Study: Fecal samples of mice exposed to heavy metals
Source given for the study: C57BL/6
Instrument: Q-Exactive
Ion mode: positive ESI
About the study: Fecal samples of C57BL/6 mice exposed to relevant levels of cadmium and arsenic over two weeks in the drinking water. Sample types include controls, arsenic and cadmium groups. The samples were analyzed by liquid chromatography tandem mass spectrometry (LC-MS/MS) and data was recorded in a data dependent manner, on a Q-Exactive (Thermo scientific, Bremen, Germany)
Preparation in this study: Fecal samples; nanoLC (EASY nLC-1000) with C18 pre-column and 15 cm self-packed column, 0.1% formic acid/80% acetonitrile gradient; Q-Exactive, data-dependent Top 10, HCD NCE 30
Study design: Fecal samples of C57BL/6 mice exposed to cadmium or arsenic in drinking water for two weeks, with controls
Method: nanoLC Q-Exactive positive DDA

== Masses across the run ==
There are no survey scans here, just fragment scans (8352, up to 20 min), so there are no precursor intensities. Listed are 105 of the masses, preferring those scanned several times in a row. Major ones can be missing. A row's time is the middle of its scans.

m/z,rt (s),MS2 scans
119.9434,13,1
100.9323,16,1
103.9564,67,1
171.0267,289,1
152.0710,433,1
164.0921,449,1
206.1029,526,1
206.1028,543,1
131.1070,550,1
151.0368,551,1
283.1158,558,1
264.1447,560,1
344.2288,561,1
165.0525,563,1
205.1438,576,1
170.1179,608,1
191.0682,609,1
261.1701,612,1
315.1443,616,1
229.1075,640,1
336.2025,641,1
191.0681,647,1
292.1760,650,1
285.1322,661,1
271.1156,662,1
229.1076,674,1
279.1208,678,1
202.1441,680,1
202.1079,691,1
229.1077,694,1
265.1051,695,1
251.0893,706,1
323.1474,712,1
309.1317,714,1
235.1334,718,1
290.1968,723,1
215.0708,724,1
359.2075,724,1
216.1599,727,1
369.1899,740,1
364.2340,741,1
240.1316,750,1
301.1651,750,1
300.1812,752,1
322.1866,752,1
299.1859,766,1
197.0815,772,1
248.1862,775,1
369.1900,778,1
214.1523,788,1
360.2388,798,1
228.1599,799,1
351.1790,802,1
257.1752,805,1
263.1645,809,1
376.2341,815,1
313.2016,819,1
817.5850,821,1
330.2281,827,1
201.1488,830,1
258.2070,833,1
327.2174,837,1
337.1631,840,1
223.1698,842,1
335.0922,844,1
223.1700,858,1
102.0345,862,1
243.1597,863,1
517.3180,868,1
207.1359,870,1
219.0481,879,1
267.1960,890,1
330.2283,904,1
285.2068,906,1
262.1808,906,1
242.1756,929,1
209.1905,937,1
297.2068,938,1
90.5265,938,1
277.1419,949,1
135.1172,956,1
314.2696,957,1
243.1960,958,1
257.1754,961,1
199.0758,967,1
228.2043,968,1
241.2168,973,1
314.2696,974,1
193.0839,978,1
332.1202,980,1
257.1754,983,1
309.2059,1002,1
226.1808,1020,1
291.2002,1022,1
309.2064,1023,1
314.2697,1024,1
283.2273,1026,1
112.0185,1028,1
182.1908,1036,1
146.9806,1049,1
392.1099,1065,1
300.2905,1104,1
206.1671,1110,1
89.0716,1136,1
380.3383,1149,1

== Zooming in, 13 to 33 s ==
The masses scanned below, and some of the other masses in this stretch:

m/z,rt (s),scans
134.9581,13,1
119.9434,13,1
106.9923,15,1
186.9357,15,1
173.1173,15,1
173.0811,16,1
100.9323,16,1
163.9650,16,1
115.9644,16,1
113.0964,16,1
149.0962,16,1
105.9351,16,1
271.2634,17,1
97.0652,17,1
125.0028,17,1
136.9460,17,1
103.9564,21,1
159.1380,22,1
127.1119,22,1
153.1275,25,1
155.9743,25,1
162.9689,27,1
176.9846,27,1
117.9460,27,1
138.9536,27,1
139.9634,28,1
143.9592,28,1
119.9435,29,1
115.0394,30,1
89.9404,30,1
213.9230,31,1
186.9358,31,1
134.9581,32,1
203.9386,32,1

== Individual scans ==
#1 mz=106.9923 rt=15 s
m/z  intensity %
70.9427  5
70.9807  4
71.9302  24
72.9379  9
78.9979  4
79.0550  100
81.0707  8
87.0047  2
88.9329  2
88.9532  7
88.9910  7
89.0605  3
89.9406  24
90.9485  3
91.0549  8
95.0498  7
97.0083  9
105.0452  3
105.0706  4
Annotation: Unassigned.

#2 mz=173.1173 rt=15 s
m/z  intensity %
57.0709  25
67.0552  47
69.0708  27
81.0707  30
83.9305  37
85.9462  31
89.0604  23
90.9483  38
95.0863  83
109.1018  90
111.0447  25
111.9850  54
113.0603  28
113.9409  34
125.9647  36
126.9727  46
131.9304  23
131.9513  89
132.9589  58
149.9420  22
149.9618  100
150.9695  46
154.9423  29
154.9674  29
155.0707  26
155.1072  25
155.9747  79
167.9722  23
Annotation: C9H17O3+; most likely C9H16O3 as [M+H]+. No structure assigned. Some main peaks are unassigned, so the spectrum may be mixed.

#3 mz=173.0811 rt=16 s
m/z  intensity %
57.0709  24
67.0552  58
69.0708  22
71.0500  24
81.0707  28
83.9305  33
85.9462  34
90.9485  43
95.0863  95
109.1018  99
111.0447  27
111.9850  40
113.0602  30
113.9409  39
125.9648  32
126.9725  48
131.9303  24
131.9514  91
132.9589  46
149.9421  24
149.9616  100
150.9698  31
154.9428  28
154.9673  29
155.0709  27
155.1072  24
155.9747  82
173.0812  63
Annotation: Tentative composition C8H13O4+. Possibly formed in the source. Some main peaks are unassigned, so the spectrum may be mixed.

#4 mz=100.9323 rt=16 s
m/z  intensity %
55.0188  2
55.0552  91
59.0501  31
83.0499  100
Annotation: No annotation.

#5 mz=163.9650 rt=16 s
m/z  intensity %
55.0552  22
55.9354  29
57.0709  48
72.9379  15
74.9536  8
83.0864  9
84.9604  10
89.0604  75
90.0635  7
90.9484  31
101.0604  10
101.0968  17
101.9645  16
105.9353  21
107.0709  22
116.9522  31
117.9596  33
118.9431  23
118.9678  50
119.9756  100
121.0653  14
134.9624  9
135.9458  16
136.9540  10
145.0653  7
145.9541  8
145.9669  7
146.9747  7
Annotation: Reads as inorganic or metal-containing ion.

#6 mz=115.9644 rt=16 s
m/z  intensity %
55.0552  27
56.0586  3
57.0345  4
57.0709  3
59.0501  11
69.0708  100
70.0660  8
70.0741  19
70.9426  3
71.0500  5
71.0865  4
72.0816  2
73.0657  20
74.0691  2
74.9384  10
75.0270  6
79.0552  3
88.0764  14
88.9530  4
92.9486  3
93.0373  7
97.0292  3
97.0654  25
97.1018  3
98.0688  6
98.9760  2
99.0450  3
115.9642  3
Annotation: Unassigned.

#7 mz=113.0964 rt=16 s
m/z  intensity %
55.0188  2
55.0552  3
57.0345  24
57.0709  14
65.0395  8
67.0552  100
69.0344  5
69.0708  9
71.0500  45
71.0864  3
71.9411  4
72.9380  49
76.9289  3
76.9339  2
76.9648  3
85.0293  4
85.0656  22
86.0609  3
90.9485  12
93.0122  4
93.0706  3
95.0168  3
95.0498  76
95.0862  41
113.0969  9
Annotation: Ion formula C7H13O+; adduct and structure open.
Assigned peaks: 113.0969 = C7H13O+ (precursor); 95.0862 = C7H11+ (loss of H2O); 85.0656 = C5H9O+ (loss of C2H4); 71.0500 = C4H7O+ (loss of C3H6); 69.0708 = C5H9+ (loss of C2H4O); 69.0344 = C4H5O+ (loss of C3H8); 67.0552 = C5H7+ (loss of C2H6O); 65.0395 = C5H5+; 57.0709 = C4H9+ (loss of C3H4O); 57.0345 = C3H5O+ (loss of C4H8)

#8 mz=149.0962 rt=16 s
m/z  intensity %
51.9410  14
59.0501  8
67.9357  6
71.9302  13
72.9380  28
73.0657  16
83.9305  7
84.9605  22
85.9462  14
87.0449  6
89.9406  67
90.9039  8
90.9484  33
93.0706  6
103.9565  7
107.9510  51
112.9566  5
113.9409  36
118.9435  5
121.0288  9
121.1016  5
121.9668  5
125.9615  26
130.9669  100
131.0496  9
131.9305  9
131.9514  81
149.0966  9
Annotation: Tentative composition C10H13O+. Another ion of the same compound would help confirm this. Some main peaks are unassigned, so the spectrum may be mixed.

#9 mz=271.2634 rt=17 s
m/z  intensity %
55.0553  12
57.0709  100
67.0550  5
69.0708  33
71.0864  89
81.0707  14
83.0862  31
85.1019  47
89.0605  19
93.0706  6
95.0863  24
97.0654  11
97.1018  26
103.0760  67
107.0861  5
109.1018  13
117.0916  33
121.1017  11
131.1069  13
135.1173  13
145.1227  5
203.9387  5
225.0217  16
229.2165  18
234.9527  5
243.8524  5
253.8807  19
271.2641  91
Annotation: C17H35O2+; most likely C17H34O2 as [M+H]+. No structure assigned. Likely class: Fatty Acyls.
Assigned peaks: 271.2641 = C17H35O2+ (precursor); 229.2165 = C14H29O2+ (loss of C3H6); 145.1227 = C8H17O2+; 135.1173 = C10H15+; 131.1069 = C7H15O2+; 121.1017 = C9H13+; 117.0916 = C6H13O2+; 109.1018 = C8H13+; 107.0861 = C8H11+; 103.0760 = C5H11O2+; 97.1018 = C7H13+; 97.0654 = C6H9O+; 95.0863 = C7H11+; 93.0706 = C7H9+; 85.1019 = C6H13+; 83.0862 = C6H11+; 81.0707 = C6H9+; 71.0864 = C5H11+; 69.0708 = C5H9+; 67.0550 = C5H7+; 57.0709 = C4H9+; 55.0553 = C4H7+
Possible structures for C17H34O2 [M+H]+ (probability): 0.38 Methyl hexadecanoate, CCCCCCCCCCCCCCCC(=O)OC; 0.62 none of these

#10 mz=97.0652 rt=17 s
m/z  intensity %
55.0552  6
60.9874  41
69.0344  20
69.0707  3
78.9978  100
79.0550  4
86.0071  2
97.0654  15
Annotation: Ion formula C6H9O+; adduct and structure open. Another ion of the same compound would help confirm this.

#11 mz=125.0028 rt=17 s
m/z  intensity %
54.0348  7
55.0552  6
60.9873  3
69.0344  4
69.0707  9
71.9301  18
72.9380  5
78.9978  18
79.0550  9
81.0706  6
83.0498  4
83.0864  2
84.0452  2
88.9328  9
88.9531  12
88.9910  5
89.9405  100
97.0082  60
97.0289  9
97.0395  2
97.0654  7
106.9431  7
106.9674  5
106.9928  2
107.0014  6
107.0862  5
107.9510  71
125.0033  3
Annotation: Precursor loses CO to 97.0082, CH2O2 to 78.9978.

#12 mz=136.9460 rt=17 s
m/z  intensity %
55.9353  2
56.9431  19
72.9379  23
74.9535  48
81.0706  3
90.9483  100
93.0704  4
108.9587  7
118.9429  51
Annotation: Reads as inorganic or metal-containing ion.

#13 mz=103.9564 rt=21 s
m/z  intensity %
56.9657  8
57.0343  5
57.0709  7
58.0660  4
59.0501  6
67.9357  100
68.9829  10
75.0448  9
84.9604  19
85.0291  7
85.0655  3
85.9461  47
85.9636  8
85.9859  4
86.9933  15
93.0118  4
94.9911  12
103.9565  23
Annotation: Reads as chromium adduct ion (CrH4O3+).

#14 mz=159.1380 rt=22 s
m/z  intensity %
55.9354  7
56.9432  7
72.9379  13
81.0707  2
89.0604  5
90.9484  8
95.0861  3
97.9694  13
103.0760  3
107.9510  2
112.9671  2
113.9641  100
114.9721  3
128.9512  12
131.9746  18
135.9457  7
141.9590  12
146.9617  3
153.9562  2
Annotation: C9H19O2+; most likely C9H18O2 as [M+H]+. No structure assigned. Some main peaks are unassigned, so the spectrum may be mixed.

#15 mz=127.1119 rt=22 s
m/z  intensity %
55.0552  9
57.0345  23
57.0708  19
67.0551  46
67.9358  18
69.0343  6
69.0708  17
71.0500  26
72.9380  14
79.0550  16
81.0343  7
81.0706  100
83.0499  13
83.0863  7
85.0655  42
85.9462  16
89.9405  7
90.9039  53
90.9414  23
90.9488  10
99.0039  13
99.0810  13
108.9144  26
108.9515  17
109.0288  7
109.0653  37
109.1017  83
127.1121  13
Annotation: C8H15O+; most likely C8H14O as [M+H]+. No structure assigned.
Assigned peaks: 127.1121 = C8H15O+ (precursor); 109.1017 = C8H13+ (loss of H2O); 99.0810 = C6H11O+ (loss of C2H4); 85.0655 = C5H9O+ (loss of C3H6); 83.0863 = C6H11+ (loss of C2H4O); 83.0499 = C5H7O+ (loss of C3H8); 81.0706 = C6H9+ (loss of C2H6O); 79.0550 = C6H7+; 71.0500 = C4H7O+ (loss of C4H8); 69.0708 = C5H9+ (loss of C3H6O); 69.0343 = C4H5O+ (loss of C4H10); 67.0551 = C5H7+ (loss of C3H8O); 57.0708 = C4H9+ (loss of C4H6O); 57.0345 = C3H5O+ (loss of C5H10); 55.0552 = C4H7+ (loss of C4H8O)

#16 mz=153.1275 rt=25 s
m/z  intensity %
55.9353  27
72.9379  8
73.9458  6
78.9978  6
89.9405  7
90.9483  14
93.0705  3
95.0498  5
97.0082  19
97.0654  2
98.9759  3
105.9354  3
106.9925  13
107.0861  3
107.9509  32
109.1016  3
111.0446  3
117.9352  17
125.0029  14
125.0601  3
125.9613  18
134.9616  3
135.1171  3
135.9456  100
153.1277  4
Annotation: Tentative composition C10H17O+. The call may need more than this one scan. Some main peaks are unassigned, so the spectrum may be mixed.

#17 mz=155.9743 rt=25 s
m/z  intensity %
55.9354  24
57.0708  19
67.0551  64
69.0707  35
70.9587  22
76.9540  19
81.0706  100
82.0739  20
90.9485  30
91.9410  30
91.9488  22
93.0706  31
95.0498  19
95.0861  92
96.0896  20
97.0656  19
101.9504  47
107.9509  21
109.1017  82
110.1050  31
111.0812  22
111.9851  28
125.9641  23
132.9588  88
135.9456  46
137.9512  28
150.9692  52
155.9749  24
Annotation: Precursor loses CH2O to 125.9641, CO2 to 111.9851.

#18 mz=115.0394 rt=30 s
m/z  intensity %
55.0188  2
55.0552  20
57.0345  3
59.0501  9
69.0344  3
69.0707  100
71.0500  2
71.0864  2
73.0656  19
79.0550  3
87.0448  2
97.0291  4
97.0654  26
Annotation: Tentative composition C5H7O3+. The call may need more than this one scan. Some main peaks are unassigned, so the spectrum may be mixed.

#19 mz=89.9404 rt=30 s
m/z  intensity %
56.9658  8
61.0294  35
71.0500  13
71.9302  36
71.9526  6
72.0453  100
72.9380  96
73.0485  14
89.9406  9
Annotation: Precursor loses H2O to 71.9302.

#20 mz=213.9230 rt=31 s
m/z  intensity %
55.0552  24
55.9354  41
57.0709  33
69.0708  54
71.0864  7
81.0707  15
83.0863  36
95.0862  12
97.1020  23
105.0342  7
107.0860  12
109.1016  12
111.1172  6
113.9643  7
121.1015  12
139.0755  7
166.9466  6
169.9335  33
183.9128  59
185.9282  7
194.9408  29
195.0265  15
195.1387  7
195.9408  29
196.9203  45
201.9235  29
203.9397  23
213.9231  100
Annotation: Precursor loses CO to 185.9282, CH2O to 183.9128, CO2 to 169.9335.

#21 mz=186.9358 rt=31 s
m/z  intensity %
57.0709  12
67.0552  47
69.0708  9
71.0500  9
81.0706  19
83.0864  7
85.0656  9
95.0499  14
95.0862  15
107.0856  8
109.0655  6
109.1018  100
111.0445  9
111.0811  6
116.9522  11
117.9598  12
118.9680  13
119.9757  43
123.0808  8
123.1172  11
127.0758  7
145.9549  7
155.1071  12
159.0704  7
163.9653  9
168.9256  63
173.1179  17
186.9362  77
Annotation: Precursor loses H2O to 168.9256.

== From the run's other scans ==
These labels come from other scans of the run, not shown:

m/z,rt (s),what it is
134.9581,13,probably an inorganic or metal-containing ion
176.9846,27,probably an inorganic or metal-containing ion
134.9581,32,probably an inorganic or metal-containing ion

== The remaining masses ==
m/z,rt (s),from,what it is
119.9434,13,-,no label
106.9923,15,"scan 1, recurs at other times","no label (perhaps background, or a peak's tail)"
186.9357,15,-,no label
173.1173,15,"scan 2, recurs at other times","probably C9H16O3 [M+H]+ (the spectrum may be mixed) (perhaps background, or a peak's tail)"
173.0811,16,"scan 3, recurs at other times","tentatively C8H13O4+ (the spectrum may be mixed) (perhaps background, or a peak's tail)"
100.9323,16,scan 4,no label
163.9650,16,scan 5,probably an inorganic or metal-containing ion
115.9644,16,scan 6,no label
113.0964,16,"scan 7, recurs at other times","C7H13O+ (perhaps background, or a peak's tail)"
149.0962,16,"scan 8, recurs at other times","tentatively C10H13O+ (the spectrum may be mixed) (perhaps background, or a peak's tail)"
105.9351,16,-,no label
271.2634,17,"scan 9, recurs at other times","probably C17H34O2 [M+H]+ (perhaps background, or a peak's tail)"
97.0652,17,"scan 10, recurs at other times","probably C6H9O+ (perhaps background, or a peak's tail)"
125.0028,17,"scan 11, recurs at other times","no label (perhaps background, or a peak's tail)"
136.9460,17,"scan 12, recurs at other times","probably an inorganic or metal-containing ion (perhaps background, or a peak's tail)"
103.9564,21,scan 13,probably a chromium adduct ion
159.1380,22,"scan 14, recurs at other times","probably C9H18O2 [M+H]+ (the spectrum may be mixed) (perhaps background, or a peak's tail)"
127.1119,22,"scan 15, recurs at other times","probably C8H14O [M+H]+ (perhaps background, or a peak's tail)"
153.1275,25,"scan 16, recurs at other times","tentatively C10H17O+ (the spectrum may be mixed) (perhaps background, or a peak's tail)"
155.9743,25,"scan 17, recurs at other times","no label (perhaps background, or a peak's tail)"
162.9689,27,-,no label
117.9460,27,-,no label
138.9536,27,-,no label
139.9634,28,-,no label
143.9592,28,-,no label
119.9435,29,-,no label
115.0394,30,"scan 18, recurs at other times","tentatively C5H7O3+ (the spectrum may be mixed) (perhaps background, or a peak's tail)"
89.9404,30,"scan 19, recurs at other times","no label (perhaps background, or a peak's tail)"
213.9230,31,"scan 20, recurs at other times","no label (perhaps background, or a peak's tail)"
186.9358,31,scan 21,no label
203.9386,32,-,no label